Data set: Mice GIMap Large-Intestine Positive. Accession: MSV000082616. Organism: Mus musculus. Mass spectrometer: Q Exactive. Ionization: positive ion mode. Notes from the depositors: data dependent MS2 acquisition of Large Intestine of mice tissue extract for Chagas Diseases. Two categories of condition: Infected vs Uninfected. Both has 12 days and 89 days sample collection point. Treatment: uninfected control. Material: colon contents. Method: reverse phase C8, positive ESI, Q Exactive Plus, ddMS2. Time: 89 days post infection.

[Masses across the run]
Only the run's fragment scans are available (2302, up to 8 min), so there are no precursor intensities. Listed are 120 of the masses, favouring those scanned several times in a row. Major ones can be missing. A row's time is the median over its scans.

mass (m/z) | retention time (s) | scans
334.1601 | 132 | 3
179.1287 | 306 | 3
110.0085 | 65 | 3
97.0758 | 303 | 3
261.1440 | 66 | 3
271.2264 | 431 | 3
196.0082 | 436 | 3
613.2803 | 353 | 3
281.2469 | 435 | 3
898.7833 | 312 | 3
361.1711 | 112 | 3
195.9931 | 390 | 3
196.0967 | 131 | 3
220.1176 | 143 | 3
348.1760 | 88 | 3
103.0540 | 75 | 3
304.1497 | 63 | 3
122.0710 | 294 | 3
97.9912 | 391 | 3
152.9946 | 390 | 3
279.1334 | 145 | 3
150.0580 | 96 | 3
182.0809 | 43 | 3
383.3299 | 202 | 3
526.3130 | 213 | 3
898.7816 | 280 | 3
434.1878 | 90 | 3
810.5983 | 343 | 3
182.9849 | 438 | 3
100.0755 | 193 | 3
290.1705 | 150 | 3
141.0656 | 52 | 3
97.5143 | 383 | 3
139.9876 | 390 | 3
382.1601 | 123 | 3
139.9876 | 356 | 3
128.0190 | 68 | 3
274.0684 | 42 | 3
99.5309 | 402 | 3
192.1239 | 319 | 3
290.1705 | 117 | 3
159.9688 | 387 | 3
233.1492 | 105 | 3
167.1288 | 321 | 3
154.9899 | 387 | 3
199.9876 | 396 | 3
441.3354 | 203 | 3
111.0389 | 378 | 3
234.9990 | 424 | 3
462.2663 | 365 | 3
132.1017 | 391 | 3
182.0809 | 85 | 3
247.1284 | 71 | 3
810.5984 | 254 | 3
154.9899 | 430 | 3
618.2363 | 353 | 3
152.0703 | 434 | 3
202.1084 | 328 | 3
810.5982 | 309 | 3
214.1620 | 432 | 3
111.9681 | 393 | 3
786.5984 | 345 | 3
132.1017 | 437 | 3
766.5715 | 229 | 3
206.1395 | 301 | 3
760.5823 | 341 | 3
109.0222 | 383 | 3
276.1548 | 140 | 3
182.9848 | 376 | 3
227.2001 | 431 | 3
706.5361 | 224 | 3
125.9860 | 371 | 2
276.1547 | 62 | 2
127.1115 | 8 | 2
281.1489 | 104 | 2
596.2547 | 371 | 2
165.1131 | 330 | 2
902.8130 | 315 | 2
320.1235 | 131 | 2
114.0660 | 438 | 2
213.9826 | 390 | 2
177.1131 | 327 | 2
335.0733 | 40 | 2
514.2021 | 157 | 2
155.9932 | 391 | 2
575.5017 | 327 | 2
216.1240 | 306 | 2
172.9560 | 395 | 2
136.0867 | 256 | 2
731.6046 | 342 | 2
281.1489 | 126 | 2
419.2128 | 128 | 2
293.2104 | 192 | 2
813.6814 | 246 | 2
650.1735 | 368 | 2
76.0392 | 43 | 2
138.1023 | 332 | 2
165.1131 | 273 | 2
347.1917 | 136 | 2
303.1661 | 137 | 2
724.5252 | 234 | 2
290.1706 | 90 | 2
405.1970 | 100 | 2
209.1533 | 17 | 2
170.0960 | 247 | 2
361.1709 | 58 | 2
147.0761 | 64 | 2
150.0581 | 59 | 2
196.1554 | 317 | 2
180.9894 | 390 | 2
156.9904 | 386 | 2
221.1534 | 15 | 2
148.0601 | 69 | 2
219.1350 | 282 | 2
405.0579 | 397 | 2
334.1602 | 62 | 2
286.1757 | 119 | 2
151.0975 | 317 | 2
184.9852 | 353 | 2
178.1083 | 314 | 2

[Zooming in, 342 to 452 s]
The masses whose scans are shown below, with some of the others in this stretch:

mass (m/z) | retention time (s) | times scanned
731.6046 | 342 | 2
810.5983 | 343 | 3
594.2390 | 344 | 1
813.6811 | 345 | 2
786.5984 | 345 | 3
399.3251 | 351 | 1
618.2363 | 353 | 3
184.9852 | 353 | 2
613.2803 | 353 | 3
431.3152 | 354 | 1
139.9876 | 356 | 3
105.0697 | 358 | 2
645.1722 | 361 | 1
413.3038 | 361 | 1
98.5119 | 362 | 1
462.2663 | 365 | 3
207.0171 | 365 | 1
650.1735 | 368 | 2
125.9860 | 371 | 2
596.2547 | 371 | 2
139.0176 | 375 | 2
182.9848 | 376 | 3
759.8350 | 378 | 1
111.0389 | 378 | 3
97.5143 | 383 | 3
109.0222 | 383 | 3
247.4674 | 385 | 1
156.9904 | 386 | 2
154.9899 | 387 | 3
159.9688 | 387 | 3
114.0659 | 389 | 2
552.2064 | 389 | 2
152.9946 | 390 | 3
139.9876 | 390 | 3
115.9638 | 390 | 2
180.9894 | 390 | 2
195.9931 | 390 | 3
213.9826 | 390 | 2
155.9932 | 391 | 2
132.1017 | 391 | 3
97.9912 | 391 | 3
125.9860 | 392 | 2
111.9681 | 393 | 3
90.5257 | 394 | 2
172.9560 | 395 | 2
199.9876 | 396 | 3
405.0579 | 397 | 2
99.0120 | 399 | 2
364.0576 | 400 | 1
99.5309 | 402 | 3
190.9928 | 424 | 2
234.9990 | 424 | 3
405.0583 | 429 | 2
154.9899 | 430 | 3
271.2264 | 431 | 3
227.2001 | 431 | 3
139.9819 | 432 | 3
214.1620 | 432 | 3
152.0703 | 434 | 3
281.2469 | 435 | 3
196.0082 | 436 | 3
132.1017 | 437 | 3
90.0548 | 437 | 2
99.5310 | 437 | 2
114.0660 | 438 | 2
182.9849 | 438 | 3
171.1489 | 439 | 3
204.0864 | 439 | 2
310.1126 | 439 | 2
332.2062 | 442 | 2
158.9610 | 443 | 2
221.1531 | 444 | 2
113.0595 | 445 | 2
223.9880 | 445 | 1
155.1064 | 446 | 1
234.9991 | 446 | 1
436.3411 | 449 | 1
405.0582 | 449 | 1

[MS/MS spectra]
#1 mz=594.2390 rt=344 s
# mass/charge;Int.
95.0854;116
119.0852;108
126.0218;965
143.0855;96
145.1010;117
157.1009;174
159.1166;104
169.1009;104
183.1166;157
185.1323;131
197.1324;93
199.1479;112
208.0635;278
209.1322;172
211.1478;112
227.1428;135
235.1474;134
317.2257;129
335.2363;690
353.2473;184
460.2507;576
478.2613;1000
Ion C26H44NO10S2+, likely [M+H]+ of C26H43NO10S2; structure open. Confidence 0.79. Class: Steroids and steroid derivatives.
Annotated peaks: 353.2473 C24H33O2+; 335.2363 C24H31O+; 317.2257 C24H29+; 235.1474 C18H19+; 227.1428 C16H19O+; 211.1478 C16H19+; 209.1322 C16H17+; 208.0635 C7H14NO4S+; 199.1479 C15H19+; 197.1324 C15H17+; 185.1323 C14H17+; 183.1166 C14H15+; 169.1009 C13H13+; 159.1166 C12H15+; 157.1009 C12H13+; 145.1010 C11H13+; 143.0855 C11H11+; 126.0218 C2H8NO3S+; 119.0852 C9H11+; 95.0854 C7H11+
Structure candidates for C26H43NO10S2 [M+H]+, most likely first: CC(CCC(=O)NCCS(=O)(=O)O)C1CCC2C3C(=O)CC4CC(OS(=O)(=O)O)CCC4(C)C3CC(O)C12C (in silico), p=0.14; something else, p=0.86

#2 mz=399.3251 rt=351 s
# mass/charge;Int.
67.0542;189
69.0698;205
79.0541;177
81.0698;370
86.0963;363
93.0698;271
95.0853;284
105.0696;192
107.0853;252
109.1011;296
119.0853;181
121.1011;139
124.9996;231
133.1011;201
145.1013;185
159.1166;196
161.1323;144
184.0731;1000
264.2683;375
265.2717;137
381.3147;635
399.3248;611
Losses from the precursor: H2O to 381.3147. Small ions: 161.1323 C12H17+, 159.1166 C12H15+, 145.1013 C11H13+, 133.1011 C10H13+, 121.1011 C9H13+, 119.0853 C9H11+, 109.1011 C8H13+, 107.0853 C8H11+, 105.0696 C8H9+, 95.0853 C7H11+, 93.0698 C7H9+, 86.0963 C5H12N+, 81.0698 C6H9+, 79.0541 C6H7+, 69.0698 C5H9+, 67.0542 C5H7+.

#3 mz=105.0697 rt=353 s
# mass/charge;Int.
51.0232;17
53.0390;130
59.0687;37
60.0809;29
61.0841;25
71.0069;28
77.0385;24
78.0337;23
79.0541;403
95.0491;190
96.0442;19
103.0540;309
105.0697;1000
The ion is C8H9+. Confidence 1.00.
Annotated peaks: 105.0697 precursor; 79.0541 C6H7+ loss of C2H2; 77.0385 C6H5+ loss of C2H4; 53.0390 C4H5+ loss of C4H4; 51.0232 C4H3+ loss of C4H6

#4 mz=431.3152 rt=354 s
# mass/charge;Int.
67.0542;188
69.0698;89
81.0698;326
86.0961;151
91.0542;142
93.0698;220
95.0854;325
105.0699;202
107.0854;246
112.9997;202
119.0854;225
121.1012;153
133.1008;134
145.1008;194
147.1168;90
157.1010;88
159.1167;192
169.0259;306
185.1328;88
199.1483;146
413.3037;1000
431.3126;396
Level 4: C27H43O4+.
Annotated peaks: 431.3126 precursor; 413.3037 C27H41O3+ loss of H2O; 199.1483 C15H19+; 185.1328 C14H17+; 159.1167 C12H15+; 157.1010 C12H13+; 147.1168 C11H15+; 145.1008 C11H13+; 133.1008 C10H13+; 121.1012 C9H13+; 119.0854 C9H11+; 107.0854 C8H11+; 105.0699 C8H9+; 95.0854 C7H11+; 93.0698 C7H9+; 91.0542 C7H7+; 81.0698 C6H9+; 69.0698 C5H9+; 67.0542 C5H7+

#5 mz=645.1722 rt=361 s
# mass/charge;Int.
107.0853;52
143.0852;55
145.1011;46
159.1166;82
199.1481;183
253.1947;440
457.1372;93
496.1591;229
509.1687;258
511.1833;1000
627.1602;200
Level 4: C31H24F3N8O3P | [M+H]+.
Annotated peaks: 511.1833 C29H22F3N6+ loss of C2H3N2O3P; 159.1166 C12H15+; 107.0853 C8H11+

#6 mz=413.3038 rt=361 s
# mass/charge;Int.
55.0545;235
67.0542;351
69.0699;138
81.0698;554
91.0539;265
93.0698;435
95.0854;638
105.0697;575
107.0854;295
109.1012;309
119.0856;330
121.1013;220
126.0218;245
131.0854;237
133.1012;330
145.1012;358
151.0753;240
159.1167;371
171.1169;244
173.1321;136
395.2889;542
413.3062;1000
Small ions: 173.1321 C13H17+, 171.1169 C13H15+, 159.1167 C12H15+, 151.0753 C9H11O2+, 145.1012 C11H13+, 133.1012 C10H13+, 131.0854 C10H11+, 121.1013 C9H13+, 119.0856 C9H11+, 109.1012 C8H13+, 107.0854 C8H11+, 105.0697 C8H9+, 95.0854 C7H11+, 93.0698 C7H9+, 91.0539 C7H7+, 81.0698 C6H9+, 69.0699 C5H9+, 67.0542 C5H7+, 55.0545 C4H7+. Often a marker: 91.0539 (benzyl or tropylium); isomers are possible.

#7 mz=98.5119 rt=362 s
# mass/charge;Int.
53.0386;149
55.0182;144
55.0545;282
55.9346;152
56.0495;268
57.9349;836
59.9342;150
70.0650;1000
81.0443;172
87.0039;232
Unknown.

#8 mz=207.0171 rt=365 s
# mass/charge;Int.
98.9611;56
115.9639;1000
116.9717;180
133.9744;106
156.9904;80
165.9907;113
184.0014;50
Reads as inorganic or metal-containing ion. Confidence 0.80.

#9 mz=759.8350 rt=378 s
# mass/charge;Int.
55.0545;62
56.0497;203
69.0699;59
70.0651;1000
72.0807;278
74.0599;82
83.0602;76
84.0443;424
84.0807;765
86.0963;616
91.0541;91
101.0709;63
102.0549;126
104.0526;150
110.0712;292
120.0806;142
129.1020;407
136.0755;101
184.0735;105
Small ions: 136.0755 C8H10NO+, 129.1020 C6H13N2O+, 120.0806 C8H10N+, 110.0712 C5H8N3+, 102.0549 C4H8NO2+, 101.0709 C4H9N2O+, 91.0541 C7H7+, 86.0963 C5H12N+, 84.0807 C5H10N+, 84.0443 C4H6NO+, 83.0602 C4H7N2+, 74.0599 C3H8NO+, 72.0807 C4H10N+, 70.0651 C4H8N+, 69.0699 C5H9+, 56.0497 C3H6N+, 55.0545 C4H7+. Often a marker: 110.0712 (histidine immonium), 84.0807 (lysine or pipecolate immonium), 84.0443 (glutamate or glutamine fragment); isomers are possible.

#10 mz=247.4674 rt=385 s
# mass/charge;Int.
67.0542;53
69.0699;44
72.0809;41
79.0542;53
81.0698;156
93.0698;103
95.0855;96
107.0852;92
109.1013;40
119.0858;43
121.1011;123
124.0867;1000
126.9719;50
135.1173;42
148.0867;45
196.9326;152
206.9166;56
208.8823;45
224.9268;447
No confident match or formula.

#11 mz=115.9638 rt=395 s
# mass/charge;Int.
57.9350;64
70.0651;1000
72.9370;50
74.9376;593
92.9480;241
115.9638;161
Probably not a sample metabolite as such: nickel adduct ion, NiC2H4NO+. A better scan would help confirm this. Confidence 0.79.

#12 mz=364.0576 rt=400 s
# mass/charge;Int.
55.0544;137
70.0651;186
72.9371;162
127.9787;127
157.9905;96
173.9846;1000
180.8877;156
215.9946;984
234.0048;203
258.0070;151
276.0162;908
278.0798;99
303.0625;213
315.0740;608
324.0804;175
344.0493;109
Small ions: 70.0651 C4H8N+, 55.0544 C4H7+. Often a marker: 70.0651 (proline immonium); isomers are possible.

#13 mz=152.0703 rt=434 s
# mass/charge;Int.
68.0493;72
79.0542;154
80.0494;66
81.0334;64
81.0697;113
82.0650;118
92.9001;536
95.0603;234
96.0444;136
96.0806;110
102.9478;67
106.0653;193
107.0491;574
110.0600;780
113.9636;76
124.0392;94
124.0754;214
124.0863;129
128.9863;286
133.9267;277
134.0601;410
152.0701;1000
The ion is C8H10NO2+. Confidence 1.00.
Annotated peaks: 152.0701 precursor; 134.0601 C8H8NO+ loss of H2O; 124.0754 C7H10NO+ loss of CO; 124.0392 C6H6NO2+ loss of C2H4; 110.0600 C6H8NO+ loss of C2H2O; 107.0491 C7H7O+ loss of CH3NO; 106.0653 C7H8N+ loss of CH2O2; 96.0806 C6H10N+ loss of C2O2; 96.0444 C5H6NO+ loss of C3H4O; 82.0650 C5H8N+ loss of C3H2O2; 81.0697 C6H9+ loss of C2HNO2; 81.0334 C5H5O+ loss of C3H5NO; 80.0494 C5H6N+ loss of C3H4O2; 79.0542 C6H7+ loss of C2H3NO2; 68.0493 C4H6N+ loss of C4H4O2

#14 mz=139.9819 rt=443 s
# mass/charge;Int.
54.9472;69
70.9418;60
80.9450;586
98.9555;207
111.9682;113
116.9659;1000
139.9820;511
Reads as inorganic or metal-containing ion. Confidence 0.80.

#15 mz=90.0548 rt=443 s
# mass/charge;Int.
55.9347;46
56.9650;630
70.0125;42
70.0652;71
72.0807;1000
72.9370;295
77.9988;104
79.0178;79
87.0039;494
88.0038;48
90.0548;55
The ion is C3H8NO2+. Much of the strong signal is not assigned to this ion.

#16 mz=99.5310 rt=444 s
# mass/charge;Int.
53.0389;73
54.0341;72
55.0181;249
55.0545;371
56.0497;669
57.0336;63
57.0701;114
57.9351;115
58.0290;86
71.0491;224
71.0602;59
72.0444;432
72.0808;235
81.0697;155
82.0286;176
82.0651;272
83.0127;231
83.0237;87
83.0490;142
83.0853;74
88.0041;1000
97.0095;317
No confident match or formula.

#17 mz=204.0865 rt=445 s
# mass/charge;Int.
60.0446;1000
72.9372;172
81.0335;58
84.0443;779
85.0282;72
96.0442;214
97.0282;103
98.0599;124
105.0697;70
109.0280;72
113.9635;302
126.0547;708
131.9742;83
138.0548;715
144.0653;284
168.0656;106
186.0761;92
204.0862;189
Likely N-acetylglucosamine, CC(=O)NC1C(O)OC(CO)C(O)C1O or a close isomer (C8H15NO6, [M+H-H2O]+). Confidence 0.75. Class: Organooxygen compounds.
Annotated peaks: 204.0862 precursor; 186.0761 C8H12NO4+ loss of H2O; 168.0656 C8H10NO3+ loss of 2 H2O; 144.0653 C6H10NO3+ loss of C2H4O2; 138.0548 C7H8NO2+; 126.0547 C6H8NO2+ loss of C2H6O3; 109.0280 C6H5O2+; 98.0599 C5H8NO+ loss of C3H6O4; 97.0282 C5H5O2+ loss of C3H9NO3; 96.0442 C5H6NO+ loss of C3H8O4; 85.0282 C4H5O2+ loss of C4H9NO3; 84.0443 C4H6NO+ loss of C4H8O4; 81.0335 C5H5O+ loss of C3H9NO4; 60.0446 C2H6NO+ loss of C6H8O4
Structure candidates, most likely first: N-acetylglucosamine, CC(=O)NC1C(O)OC(CO)C(O)C1O as [M+H-H2O]+, p=0.47; N-Acetyl-glucopyranosylamine, CC(=O)NC1OC(CO)C(O)C(O)C1O as [M+H-H2O]+, p=0.10; CC1=NC2C(O1)OC(CO)C(O)C2O as [M+H]+, p=0.04; something else, p=0.39

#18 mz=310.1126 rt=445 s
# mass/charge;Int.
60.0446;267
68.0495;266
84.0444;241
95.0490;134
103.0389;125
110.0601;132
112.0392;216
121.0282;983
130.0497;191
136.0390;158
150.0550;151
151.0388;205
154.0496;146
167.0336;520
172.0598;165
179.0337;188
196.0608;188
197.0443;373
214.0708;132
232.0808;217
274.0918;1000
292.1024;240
Likely N-acetylneuraminate, CC(=O)NC1C(O)CC(O)(C(=O)O)OC1C(O)C(O)CO or a close isomer (C11H19NO9, [M+H]+). Confidence 0.77. Class: Organooxygen compounds.
Annotated peaks: 292.1024 C11H18NO8+ loss of H2O; 274.0918 C11H16NO7+ loss of 2 H2O; 232.0808 C9H14NO6+ loss of C2H6O3; 214.0708 C9H12NO5+; 197.0443 C9H9O5+; 196.0608 C9H10NO4+; 179.0337 C9H7O4+; 172.0598 C7H10NO4+ loss of C4H10O5; 167.0336 C8H7O4+; 154.0496 C7H8NO3+; 151.0388 C8H7O3+; 150.0550 C8H8NO2+; 136.0390 C7H6NO2+; 130.0497 C5H8NO3+ loss of C6H12O6; 121.0282 C7H5O2+; 112.0392 C5H6NO2+ loss of C6H14O7; 110.0601 C6H8NO+; 103.0389 C4H7O3+; 95.0490 C6H7O+; 84.0444 C4H6NO+; 68.0495 C4H6N+; 60.0446 C2H6NO+
Structure candidates for C11H19NO9 [M+H]+, most likely first: N-acetylneuraminate, CC(=O)NC1C(O)CC(O)(C(=O)O)OC1C(O)C(O)CO, p=0.34; Aceneuramic acid, CC(=O)NC(C(O)CC(=O)C(=O)O)C(O)C(O)C(O)CO, p=0.06; something else, p=0.60

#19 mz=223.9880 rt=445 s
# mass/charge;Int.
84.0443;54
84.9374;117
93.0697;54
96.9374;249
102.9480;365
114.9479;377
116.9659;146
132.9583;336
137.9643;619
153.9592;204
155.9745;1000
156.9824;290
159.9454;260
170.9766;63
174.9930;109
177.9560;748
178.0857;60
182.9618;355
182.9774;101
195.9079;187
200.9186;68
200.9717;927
Reads as inorganic or metal-containing ion. Confidence 0.80.

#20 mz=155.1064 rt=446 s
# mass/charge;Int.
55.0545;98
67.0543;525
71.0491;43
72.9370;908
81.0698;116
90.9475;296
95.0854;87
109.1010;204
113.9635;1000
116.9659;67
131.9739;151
Ion C9H15O2+, likely [M+H]+ of C9H14O2; structure open. Much of the strong signal is not assigned to this ion.

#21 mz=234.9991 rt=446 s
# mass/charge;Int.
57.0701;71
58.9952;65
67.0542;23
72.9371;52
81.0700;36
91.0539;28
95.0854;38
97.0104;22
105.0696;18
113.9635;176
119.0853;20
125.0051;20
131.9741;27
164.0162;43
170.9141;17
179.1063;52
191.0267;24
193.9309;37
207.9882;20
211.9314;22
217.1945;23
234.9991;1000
Tentative composition C10H7N2OS2+. A better scan would help confirm this.

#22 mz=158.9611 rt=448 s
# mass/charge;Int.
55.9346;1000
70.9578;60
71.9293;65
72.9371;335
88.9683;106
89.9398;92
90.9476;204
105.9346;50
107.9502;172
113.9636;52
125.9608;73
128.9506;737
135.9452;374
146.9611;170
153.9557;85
Reads as inorganic or metal-containing ion. Confidence 0.80.

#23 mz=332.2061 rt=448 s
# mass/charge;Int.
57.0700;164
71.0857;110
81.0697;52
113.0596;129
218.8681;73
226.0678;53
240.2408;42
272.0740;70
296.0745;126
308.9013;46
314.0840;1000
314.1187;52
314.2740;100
Small ions: 113.0596 C6H9O2+, 81.0697 C6H9+, 71.0857 C5H11+, 57.0700 C4H9+.

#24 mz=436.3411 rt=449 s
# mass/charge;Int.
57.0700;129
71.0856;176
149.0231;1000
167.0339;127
Ion C26H46NO4+, likely [M+NH4]+ of C26H42O4; structure open. Confidence 0.93. Class: Benzene and substituted derivatives.
Annotated peaks: 167.0339 C8H7O4+; 149.0231 C8H5O3+; 71.0856 C5H11+; 57.0700 C4H9+
Structure candidates for C26H42O4 [M+NH4]+, most likely first: Dinonyl phthalate, CCCCCCCCCOC(=O)c1ccccc1C(=O)OCCCCCCCCC, p=0.11; Octyl decyl phthalate, CCCCCCCCCCOC(=O)c1ccccc1C(=O)OCCCCCCCC, p=0.05; 1-O-heptyl 2-O-undecyl benzene-1,2-dicarboxylate, CCCCCCCCCCCOC(=O)c1ccccc1C(=O)OCCCCCCC, p=0.04; bis(2-ethylheptyl) benzene-1,2-dicarboxylate, CCCCCC(CC)COC(=O)c1ccccc1C(=O)OCC(CC)CCCCC, p=0.03; something else, p=0.77

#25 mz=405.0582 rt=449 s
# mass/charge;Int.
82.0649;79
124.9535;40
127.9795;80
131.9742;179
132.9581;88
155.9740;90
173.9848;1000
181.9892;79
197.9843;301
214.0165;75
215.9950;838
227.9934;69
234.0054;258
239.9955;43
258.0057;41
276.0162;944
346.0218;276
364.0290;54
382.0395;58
Losses from the precursor: C5H7NO3 to 276.0162. Small ions: 82.0649 C5H8N+.

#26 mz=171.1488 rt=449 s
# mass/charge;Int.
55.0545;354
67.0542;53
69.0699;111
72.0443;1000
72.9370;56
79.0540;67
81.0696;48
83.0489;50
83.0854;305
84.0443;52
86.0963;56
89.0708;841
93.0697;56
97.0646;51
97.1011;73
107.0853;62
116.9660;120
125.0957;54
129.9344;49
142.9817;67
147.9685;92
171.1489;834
Ion C9H19N2O+, likely [M+H]+ of C9H18N2O; structure open. Confidence 0.90.
Annotated peaks: 171.1489 precursor; 125.0957 C8H13O+ loss of CH6N2; 107.0853 C8H11+; 97.1011 C7H13+ loss of C2H6N2O; 97.0646 C6H9O+ loss of C3H10N2; 93.0697 C7H9+; 89.0708 C3H9N2O+ loss of C6H10; 86.0963 C5H12N+ loss of C4H7NO; 84.0443 C4H6NO+ loss of C5H13N; 83.0854 C6H11+ loss of C3H8N2O; 83.0489 C5H7O+ loss of C4H12N2; 81.0696 C6H9+ loss of C3H10N2O; 79.0540 C6H7+; 72.0443 C3H6NO+ loss of C6H13N; 69.0699 C5H9+ loss of C4H10N2O; 67.0542 C5H7+ loss of C4H12N2O; 55.0545 C4H7+ loss of C5H12N2O
Structure candidates for C9H18N2O [M+H]+, most likely first: 3-Cyclohexyl-1,1-dimethylurea, CN(C)C(=O)NC1CCCCC1, p=0.18; something else, p=0.82

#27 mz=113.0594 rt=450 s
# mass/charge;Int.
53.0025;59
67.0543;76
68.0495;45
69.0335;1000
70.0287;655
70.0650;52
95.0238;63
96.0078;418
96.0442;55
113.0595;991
The ion is C6H9O2+.

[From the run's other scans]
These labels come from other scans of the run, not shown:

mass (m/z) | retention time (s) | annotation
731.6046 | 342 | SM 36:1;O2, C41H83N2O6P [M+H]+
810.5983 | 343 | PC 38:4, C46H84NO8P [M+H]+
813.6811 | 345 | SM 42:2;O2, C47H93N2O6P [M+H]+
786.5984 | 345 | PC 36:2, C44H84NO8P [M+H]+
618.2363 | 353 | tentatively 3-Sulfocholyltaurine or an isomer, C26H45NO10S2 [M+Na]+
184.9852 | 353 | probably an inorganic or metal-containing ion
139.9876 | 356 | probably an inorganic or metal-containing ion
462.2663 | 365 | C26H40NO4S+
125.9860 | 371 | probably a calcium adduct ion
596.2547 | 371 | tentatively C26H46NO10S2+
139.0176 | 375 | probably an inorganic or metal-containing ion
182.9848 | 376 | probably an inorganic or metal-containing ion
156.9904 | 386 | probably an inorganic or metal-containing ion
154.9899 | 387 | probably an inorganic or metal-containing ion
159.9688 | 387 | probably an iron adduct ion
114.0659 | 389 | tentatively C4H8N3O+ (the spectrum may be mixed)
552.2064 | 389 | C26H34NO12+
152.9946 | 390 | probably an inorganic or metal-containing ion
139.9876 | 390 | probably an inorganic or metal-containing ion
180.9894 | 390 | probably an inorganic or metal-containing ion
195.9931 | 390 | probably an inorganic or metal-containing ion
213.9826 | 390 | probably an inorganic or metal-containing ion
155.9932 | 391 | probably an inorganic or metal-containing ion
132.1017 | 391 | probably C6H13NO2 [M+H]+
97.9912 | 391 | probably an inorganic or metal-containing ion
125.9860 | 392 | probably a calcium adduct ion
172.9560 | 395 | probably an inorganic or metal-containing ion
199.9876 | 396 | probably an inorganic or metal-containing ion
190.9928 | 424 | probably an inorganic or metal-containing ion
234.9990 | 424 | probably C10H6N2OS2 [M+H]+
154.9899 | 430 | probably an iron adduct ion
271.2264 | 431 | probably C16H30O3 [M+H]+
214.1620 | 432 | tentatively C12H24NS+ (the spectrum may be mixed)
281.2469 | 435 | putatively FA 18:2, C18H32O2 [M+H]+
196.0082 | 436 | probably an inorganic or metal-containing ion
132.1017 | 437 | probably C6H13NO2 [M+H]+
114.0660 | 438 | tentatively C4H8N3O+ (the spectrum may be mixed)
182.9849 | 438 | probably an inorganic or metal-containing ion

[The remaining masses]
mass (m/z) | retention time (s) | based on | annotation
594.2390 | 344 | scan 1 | probably C26H43NO10S2 [M+H]+
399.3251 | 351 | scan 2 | not assigned
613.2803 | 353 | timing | probably [M+NH4]+ of the molecule that gives 618.2363 (tentatively 3-Sulfocholyltaurine or an isomer)
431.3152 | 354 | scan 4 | C27H43O4+
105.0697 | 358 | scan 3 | C8H9+
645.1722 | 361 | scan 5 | probably C31H24F3N8O3P [M+H]+
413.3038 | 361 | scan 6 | not assigned
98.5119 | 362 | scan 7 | not assigned
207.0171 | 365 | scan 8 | probably an inorganic or metal-containing ion
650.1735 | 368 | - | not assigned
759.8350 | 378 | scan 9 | not assigned
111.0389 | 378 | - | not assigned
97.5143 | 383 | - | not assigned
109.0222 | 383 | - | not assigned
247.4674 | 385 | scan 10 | not assigned
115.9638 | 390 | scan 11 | probably a nickel adduct ion
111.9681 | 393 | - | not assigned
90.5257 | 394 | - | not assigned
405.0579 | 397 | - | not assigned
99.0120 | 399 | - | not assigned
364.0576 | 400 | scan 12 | not assigned
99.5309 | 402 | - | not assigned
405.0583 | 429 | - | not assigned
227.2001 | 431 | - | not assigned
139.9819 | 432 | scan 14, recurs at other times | probably an inorganic or metal-containing ion (perhaps background, or a peak's tail)
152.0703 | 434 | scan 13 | C8H10NO2+
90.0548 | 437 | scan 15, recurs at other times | probably C3H8NO2+ (the spectrum may be mixed) (perhaps background, or a peak's tail)
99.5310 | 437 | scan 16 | not assigned
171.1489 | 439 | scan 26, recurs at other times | probably C9H18N2O [M+H]+ (perhaps background, or a peak's tail)
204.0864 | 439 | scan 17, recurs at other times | likely N-acetylglucosamine or an isomer, C8H15NO6 [M+H-H2O]+ (perhaps background, or a peak's tail)
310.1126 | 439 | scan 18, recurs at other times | likely N-acetylneuraminate or an isomer, C11H19NO9 [M+H]+ (perhaps background, or a peak's tail)
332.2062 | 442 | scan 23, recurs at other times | not assigned (perhaps background, or a peak's tail)
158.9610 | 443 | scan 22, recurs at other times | probably an inorganic or metal-containing ion (perhaps background, or a peak's tail)
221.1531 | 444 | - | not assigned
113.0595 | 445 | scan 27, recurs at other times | probably C6H9O2+ (perhaps background, or a peak's tail)
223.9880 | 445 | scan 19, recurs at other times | probably an inorganic or metal-containing ion (perhaps background, or a peak's tail)
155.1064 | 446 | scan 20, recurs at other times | probably C9H14O2 [M+H]+ (the spectrum may be mixed) (perhaps background, or a peak's tail)
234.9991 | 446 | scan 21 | tentatively C10H7N2OS2+
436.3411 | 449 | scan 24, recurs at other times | probably C26H42O4 [M+NH4]+ (perhaps background, or a peak's tail)
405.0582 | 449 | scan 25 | not assigned

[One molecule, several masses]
- At 353 s, 2 masses probably come from one molecule, tentatively 3-Sulfocholyltaurine or an isomer (C26H45NO10S2): 618.2363 [M+Na]+ and 613.2803 [M+NH4]+.